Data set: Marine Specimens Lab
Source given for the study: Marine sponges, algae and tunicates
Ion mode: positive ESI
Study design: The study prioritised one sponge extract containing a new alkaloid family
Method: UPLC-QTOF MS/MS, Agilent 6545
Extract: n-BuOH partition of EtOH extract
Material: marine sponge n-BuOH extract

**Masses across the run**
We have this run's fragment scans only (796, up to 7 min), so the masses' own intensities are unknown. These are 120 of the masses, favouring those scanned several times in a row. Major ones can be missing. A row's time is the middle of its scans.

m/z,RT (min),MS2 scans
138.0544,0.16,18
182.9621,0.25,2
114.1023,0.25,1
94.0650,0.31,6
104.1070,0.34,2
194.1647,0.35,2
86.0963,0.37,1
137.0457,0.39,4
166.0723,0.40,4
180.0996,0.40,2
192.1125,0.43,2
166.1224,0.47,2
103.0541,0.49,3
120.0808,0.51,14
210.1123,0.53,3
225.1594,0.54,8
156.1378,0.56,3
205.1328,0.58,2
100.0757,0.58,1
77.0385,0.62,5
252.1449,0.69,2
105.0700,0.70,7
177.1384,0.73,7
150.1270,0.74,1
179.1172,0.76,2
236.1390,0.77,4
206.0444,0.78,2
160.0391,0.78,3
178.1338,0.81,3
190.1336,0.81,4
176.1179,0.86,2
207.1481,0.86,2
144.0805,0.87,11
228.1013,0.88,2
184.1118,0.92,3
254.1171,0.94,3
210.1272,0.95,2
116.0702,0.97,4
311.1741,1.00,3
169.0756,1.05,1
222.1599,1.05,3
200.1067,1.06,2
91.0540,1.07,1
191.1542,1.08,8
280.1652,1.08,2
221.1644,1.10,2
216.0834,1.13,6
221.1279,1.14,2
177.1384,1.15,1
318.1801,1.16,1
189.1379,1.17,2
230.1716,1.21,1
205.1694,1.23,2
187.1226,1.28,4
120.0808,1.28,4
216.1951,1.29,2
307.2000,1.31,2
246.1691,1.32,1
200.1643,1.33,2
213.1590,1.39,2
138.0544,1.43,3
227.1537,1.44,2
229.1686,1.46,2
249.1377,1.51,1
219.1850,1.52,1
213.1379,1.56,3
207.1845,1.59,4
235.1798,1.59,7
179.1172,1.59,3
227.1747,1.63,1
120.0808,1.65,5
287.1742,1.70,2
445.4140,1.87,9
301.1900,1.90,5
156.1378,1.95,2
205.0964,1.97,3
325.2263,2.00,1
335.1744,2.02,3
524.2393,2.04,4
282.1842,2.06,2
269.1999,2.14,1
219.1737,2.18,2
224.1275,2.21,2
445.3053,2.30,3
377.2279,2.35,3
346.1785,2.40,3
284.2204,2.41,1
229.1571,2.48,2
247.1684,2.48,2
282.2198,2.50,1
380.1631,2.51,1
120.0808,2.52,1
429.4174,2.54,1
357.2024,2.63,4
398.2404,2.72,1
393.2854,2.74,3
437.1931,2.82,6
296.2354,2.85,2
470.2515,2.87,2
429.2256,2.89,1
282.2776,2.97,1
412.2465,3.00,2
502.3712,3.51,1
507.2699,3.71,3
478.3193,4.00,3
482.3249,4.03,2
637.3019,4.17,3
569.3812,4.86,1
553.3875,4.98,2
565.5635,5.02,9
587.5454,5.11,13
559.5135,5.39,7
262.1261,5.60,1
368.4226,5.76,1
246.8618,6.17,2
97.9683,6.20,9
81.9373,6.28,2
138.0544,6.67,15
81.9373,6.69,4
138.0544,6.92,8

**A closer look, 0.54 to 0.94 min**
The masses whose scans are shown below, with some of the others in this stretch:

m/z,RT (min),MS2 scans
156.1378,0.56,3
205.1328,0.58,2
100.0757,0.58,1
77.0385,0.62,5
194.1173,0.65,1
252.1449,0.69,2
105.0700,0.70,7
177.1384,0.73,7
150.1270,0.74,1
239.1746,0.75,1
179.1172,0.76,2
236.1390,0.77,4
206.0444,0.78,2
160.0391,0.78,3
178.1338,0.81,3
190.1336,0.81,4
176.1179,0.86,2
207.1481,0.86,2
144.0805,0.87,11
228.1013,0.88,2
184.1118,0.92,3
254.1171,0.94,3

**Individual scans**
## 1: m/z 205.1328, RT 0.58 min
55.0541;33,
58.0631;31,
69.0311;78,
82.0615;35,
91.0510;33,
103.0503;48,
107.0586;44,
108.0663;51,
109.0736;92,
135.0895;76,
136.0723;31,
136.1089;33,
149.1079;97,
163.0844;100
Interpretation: Small ions: 55.0541 C4H7+.

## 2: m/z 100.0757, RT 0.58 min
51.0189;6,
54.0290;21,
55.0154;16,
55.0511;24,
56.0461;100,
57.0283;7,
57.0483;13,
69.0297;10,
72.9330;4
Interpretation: The ion is C5H10NO+. Some main peaks are unassigned, so the spectrum may be mixed.

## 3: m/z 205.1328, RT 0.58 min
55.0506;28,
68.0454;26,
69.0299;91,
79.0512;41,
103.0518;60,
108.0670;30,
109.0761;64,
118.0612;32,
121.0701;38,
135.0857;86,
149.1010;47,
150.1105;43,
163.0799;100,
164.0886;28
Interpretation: Small ions: 109.0761 C6H9N2+.

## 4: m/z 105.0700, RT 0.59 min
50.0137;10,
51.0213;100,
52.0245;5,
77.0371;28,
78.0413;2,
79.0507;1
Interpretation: The ion is C8H9+. This scan alone may not settle the call. Some main peaks are unassigned, so the spectrum may be mixed.

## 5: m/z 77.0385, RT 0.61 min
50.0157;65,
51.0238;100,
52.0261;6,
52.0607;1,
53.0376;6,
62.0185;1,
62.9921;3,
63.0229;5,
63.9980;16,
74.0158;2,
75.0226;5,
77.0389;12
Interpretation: Tentative composition C6H5+. This scan alone may not settle the call. (p = 0.89).
Annotated peaks:
51.0238 = C4H3+ (C2H2 lost)
63.0229 = C5H3+ (CH2 lost)
77.0389 = C6H5+ precursor

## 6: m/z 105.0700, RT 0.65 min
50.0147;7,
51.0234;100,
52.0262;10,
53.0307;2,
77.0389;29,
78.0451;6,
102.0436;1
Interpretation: The ion is C8H9+. (p = 1.00).
Annotated peaks:
51.0234 = C4H3+ (C4H6 lost)
77.0389 = C6H5+ (C2H4 lost)

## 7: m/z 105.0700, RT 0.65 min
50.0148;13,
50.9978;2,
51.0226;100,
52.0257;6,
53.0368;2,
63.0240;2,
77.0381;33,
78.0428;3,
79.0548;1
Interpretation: The ion is C8H9+. (p = 1.00).
Annotated peaks:
51.0226 = C4H3+ (C4H6 lost)
77.0381 = C6H5+ (C2H4 lost)

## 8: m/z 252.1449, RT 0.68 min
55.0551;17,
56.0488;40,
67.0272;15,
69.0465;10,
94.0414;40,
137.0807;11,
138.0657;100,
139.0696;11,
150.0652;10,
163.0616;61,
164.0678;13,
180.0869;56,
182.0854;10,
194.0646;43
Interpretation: Small ions: 56.0488 C3H6N+, 55.0551 C4H7+.

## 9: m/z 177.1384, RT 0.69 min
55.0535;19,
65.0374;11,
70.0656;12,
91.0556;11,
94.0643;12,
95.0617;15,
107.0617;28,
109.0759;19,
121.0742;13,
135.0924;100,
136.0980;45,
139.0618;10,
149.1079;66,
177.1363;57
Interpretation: Mass differences fit C2H4 to 149.1079, C3H6 to 135.0924, C5H8 to 109.0759. Ranked ion formulas (unconfirmed): C11H17N2+, score 0.58. Top candidate: [M+H]+ of C11H16N2. If C11H17N2+: assigned product ions: 149.1079 C9H13N2+, 135.0924 C8H11N2+, 109.0759 C6H9N2+, 107.0617 C6H7N2+, 95.0617 C5H7N2+, 94.0643 C6H8N+, 91.0556 C7H7+, 70.0656 C4H8N+, 65.0374 C5H5+, 55.0535 C4H7+.

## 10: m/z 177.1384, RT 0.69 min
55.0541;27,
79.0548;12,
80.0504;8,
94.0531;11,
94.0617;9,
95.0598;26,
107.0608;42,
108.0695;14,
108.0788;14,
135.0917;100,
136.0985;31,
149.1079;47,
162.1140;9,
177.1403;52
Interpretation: Mass differences fit C2H4 to 149.1079, C3H6 to 135.0917. Ranked ion formulas (unconfirmed): C11H17N2+, score 0.64. Top candidate: [M+H]+ of C11H16N2. If C11H17N2+: fragments: 149.1079 C9H13N2+, 135.0917 C8H11N2+, 107.0608 C6H7N2+, 95.0598 C5H7N2+, 80.0504 C5H6N+, 79.0548 C6H7+, 55.0541 C4H7+.

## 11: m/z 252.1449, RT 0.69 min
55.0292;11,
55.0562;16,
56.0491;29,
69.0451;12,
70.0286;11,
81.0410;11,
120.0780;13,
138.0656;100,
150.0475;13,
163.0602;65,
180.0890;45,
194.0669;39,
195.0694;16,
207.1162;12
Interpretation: Ranked ion formulas (unconfirmed): C11H18N5O2+, score 0.90. If C11H18N5O2+: fragment formulas: 194.0669 C7H8N5O2+, 163.0602 C7H7N4O+, 138.0656 C6H8N3O+, 120.0780 C3H10N3O2+, 70.0286 C3H4NO+, 69.0451 C3H5N2+, 56.0491 C3H6N+, 55.0292 C2H3N2+.

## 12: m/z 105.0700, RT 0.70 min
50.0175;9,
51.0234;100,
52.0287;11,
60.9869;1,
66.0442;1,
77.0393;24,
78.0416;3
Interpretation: The ion is C8H9+. (p = 1.00).
Annotated peaks:
51.0234 = C4H3+ (C4H6 lost)
77.0393 = C6H5+ (C2H4 lost)

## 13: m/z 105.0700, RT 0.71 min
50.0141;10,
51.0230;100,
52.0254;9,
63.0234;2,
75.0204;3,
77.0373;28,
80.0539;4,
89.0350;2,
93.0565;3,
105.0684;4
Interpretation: The ion is C8H9+. (p = 1.00).
Annotated peaks:
51.0230 = C4H3+ (C4H6 lost)
77.0373 = C6H5+ (C2H4 lost)
105.0684 = C8H9+ precursor

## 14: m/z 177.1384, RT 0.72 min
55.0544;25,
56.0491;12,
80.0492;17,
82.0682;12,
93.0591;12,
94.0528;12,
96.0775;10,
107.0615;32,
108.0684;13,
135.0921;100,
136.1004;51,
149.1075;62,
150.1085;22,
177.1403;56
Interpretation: Mass differences fit C2H4 to 149.1075, C3H6 to 135.0921. Ranked ion formulas (unconfirmed): C11H17N2+, score 0.54. Top candidate: [M+H]+ of C11H16N2. If C11H17N2+: fragment formulas: 149.1075 C9H13N2+, 135.0921 C8H11N2+, 107.0615 C6H7N2+, 80.0492 C5H6N+, 56.0491 C3H6N+, 55.0544 C4H7+.

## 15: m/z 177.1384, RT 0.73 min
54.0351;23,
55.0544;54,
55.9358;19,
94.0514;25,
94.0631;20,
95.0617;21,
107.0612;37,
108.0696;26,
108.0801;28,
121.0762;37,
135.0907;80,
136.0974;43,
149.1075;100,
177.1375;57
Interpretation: C11H17N2+; most likely C11H16N2 as [M+H]+. No structure assigned. (p = 0.93).
Annotated peaks:
54.0351 = C3H4N+
55.0544 = C4H7+
95.0617 = C5H7N2+ (C6H10 lost)
107.0612 = C6H7N2+ (C5H10 lost)
108.0801 = C7H10N+ (C4H7N lost)
121.0762 = C7H9N2+ (C4H8 lost)
135.0907 = C8H11N2+ (C3H6 lost)
149.1075 = C9H13N2+ (C2H4 lost)
177.1375 = C11H17N2+ precursor
Structure candidates for C11H16N2 [M+H]+, most likely first:
1,2,3,4,6,7,8,9-octahydropyrido[1,2-a]benzimidazole, C1CCc2c(nc3n2CCCC3)C1 21%
none of these 79%

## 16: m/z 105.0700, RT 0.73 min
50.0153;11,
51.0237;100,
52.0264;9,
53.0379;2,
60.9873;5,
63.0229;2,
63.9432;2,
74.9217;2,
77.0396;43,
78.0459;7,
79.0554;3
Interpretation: The ion is C8H9+. (p = 1.00).
Annotated peaks:
51.0237 = C4H3+ (C4H6 lost)
77.0396 = C6H5+ (C2H4 lost)

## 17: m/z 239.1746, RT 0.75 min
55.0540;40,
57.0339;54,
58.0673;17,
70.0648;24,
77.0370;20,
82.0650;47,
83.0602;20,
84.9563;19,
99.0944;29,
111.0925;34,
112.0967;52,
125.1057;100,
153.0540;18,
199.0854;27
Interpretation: Tentative composition C13H23N2O2+. (p = 0.59).
Annotated peaks:
55.0540 = C4H7+
57.0339 = C3H5O+
70.0648 = C4H8N+
77.0370 = C6H5+
82.0650 = C5H8N+
83.0602 = C4H7N2+
111.0925 = C6H11N2+
125.1057 = C7H13N2+

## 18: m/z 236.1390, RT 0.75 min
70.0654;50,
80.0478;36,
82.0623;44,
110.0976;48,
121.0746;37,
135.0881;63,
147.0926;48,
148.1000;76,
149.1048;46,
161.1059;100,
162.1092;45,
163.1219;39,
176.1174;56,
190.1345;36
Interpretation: Mass differences fit CH2O2 to 190.1345, C2H4O2 to 176.1174. Small ions: 110.0976 C7H12N+, 70.0654 C4H8N+.

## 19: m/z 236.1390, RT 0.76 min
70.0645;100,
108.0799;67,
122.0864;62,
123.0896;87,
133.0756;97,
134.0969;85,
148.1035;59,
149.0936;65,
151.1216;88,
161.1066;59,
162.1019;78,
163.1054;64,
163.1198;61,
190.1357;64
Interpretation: Mass differences fit C2H5NO2 to 161.1066. Ranked ion formulas (unconfirmed): C12H18N3O2+, score 0.52. Top candidate: [M+H]+ of C12H17N3O2. If C12H18N3O2+: peaks explained: 162.1019 C9H12N3+, 161.1066 C10H13N2+, 151.1216 C9H15N2+, 134.0969 C9H12N+, 133.0756 C8H9N2+, 108.0799 C7H10N+, 70.0645 C4H8N+.

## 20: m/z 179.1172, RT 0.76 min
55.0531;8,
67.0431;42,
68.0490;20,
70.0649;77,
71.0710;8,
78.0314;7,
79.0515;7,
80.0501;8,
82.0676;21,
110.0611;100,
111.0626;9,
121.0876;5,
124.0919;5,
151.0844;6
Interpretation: The ion is C10H15N2O+. (p = 0.99).
Annotated peaks:
55.0531 = C4H7+
70.0649 = C4H8N+
80.0501 = C5H6N+ (C5H9NO lost)
110.0611 = C6H8NO+ (C4H7N lost)

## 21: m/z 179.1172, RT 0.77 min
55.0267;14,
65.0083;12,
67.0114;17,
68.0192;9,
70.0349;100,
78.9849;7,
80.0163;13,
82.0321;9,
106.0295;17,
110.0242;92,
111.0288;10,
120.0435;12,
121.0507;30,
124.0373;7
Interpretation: The ion is C10H15N2O+. This scan alone may not settle the call. Some main peaks are unassigned, so the spectrum may be mixed.

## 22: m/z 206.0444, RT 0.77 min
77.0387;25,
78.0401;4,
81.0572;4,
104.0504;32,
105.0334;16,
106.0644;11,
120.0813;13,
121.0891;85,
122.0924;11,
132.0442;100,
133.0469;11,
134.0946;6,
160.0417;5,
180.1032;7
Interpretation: [M+H]+ of C10H7NO4; best candidate, uncertain: xanthurenic acid, O=C(O)c1cc(O)c2cccc(O)c2n1. (p = 0.56).
Annotated peaks:
77.0387 = C6H5+
104.0504 = C7H6N+
105.0334 = C7H5O+
106.0644 = C7H8N+ (C3O4 lost)
132.0442 = C8H6NO+ (C2H2O3 lost)
Structure candidates for C10H7NO4 [M+H]+, most likely first:
xanthurenic acid, O=C(O)c1cc(O)c2cccc(O)c2n1 56%
none of these 44%

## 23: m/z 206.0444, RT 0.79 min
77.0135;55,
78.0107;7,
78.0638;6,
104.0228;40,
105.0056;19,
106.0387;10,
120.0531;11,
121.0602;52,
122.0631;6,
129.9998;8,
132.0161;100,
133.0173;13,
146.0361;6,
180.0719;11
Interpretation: The ion is C10H8NO4+. This scan alone may not settle the call. Some main peaks are unassigned, so the spectrum may be mixed.

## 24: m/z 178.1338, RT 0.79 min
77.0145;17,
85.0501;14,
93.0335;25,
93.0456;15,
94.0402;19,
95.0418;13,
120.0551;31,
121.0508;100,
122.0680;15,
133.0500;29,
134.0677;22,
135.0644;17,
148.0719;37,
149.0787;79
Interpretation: The ion is C10H16N3+. This scan alone may not settle the call. Some main peaks are unassigned, so the spectrum may be mixed.

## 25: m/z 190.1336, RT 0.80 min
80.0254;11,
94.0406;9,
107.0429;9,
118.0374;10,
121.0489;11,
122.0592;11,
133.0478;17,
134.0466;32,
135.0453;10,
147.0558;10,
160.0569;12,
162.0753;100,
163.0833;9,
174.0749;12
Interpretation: Tentative composition C11H16N3+. This scan alone may not settle the call. Some main peaks are unassigned, so the spectrum may be mixed.

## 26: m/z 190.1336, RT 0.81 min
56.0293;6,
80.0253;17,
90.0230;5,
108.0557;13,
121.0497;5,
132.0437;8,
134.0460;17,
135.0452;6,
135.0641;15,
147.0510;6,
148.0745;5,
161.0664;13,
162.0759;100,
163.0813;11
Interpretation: Tentative composition C11H16N3+. This scan alone may not settle the call. Some main peaks are unassigned, so the spectrum may be mixed.

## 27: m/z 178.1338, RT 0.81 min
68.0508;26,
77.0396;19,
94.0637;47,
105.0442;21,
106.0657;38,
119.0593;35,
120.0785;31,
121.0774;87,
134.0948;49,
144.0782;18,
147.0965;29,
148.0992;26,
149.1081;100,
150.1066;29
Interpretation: C10H16N3+; most likely C10H15N3 as [M+H]+. No structure assigned. (p = 0.92).
Annotated peaks:
68.0508 = C4H6N+
77.0396 = C6H5+
94.0637 = C6H8N+ (C4H8N2 lost)
105.0442 = C6H5N2+ (C4H11N lost)
106.0657 = C7H8N+ (C3H8N2 lost)
119.0593 = C7H7N2+ (C3H9N lost)
121.0774 = C7H9N2+ (C3H7N lost)
134.0948 = C9H12N+ (CH4N2 lost)
149.1081 = C9H13N2+ (CH3N lost)

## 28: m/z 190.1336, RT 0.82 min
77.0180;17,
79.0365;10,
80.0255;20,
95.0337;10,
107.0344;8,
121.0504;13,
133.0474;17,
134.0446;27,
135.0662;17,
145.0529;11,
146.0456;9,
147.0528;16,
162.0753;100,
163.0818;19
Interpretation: Tentative composition C11H16N3+. This scan alone may not settle the call. Some main peaks are unassigned, so the spectrum may be mixed.

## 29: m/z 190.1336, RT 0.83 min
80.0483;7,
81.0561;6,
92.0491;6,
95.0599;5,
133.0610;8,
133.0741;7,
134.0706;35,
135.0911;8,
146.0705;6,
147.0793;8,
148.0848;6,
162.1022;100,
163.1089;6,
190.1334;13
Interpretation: C11H16N3+; most likely C11H15N3 as [M+H]+. No structure assigned. (p = 0.83).
Annotated peaks:
80.0483 = C5H6N+
92.0491 = C6H6N+ (C5H10N2 lost)
95.0599 = C5H7N2+ (C6H9N lost)
134.0706 = C7H8N3+ (C4H8 lost)
135.0911 = C8H11N2+ (C3H5N lost)
146.0705 = C8H8N3+ (C3H8 lost)
162.1022 = C9H12N3+ (C2H4 lost)
190.1334 = C11H16N3+ precursor

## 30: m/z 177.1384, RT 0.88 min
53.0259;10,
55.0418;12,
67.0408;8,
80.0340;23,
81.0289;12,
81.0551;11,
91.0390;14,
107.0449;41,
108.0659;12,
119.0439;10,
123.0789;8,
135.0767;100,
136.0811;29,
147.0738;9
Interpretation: Tentative composition C11H17N2+. This scan alone may not settle the call. Some main peaks are unassigned, so the spectrum may be mixed.

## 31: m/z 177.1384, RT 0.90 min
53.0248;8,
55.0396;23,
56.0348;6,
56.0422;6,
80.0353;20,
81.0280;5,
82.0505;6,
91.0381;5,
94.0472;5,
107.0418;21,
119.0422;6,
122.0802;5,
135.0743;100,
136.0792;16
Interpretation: Tentative composition C11H17N2+. This scan alone may not settle the call. Some main peaks are unassigned, so the spectrum may be mixed.

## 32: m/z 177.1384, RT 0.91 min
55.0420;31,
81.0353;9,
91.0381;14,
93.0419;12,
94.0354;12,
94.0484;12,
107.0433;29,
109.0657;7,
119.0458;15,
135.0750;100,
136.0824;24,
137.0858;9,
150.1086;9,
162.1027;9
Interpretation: Tentative composition C11H17N2+. This scan alone may not settle the call. Some main peaks are unassigned, so the spectrum may be mixed.

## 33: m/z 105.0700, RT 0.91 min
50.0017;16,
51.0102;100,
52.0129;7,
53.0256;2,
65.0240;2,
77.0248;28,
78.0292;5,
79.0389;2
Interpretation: Tentative composition C8H9+. Some main peaks are unassigned, so the spectrum may be mixed.

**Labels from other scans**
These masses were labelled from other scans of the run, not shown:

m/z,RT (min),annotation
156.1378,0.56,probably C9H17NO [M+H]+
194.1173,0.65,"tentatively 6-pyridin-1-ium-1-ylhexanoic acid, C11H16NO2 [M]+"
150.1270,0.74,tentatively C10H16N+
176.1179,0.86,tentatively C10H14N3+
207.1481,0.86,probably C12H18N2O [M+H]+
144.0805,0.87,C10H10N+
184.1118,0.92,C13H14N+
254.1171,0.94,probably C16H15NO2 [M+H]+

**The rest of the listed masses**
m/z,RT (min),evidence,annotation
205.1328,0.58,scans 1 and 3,not assigned
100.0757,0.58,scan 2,probably C5H10NO+ (the spectrum may be mixed)
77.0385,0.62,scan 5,tentatively C6H5+
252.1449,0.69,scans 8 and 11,not assigned
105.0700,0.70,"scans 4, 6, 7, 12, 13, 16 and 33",probably C8H9+ (the spectrum may be mixed)
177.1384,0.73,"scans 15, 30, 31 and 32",probably C11H16N2 [M+H]+
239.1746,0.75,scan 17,tentatively C13H23N2O2+
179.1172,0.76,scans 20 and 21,C10H15N2O+
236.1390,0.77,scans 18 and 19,not assigned
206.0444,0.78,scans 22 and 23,"tentatively xanthurenic acid, C10H7NO4 [M+H]+"
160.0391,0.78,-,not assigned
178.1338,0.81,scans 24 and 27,probably C10H15N3 [M+H]+
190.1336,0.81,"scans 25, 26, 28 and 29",probably C11H15N3 [M+H]+
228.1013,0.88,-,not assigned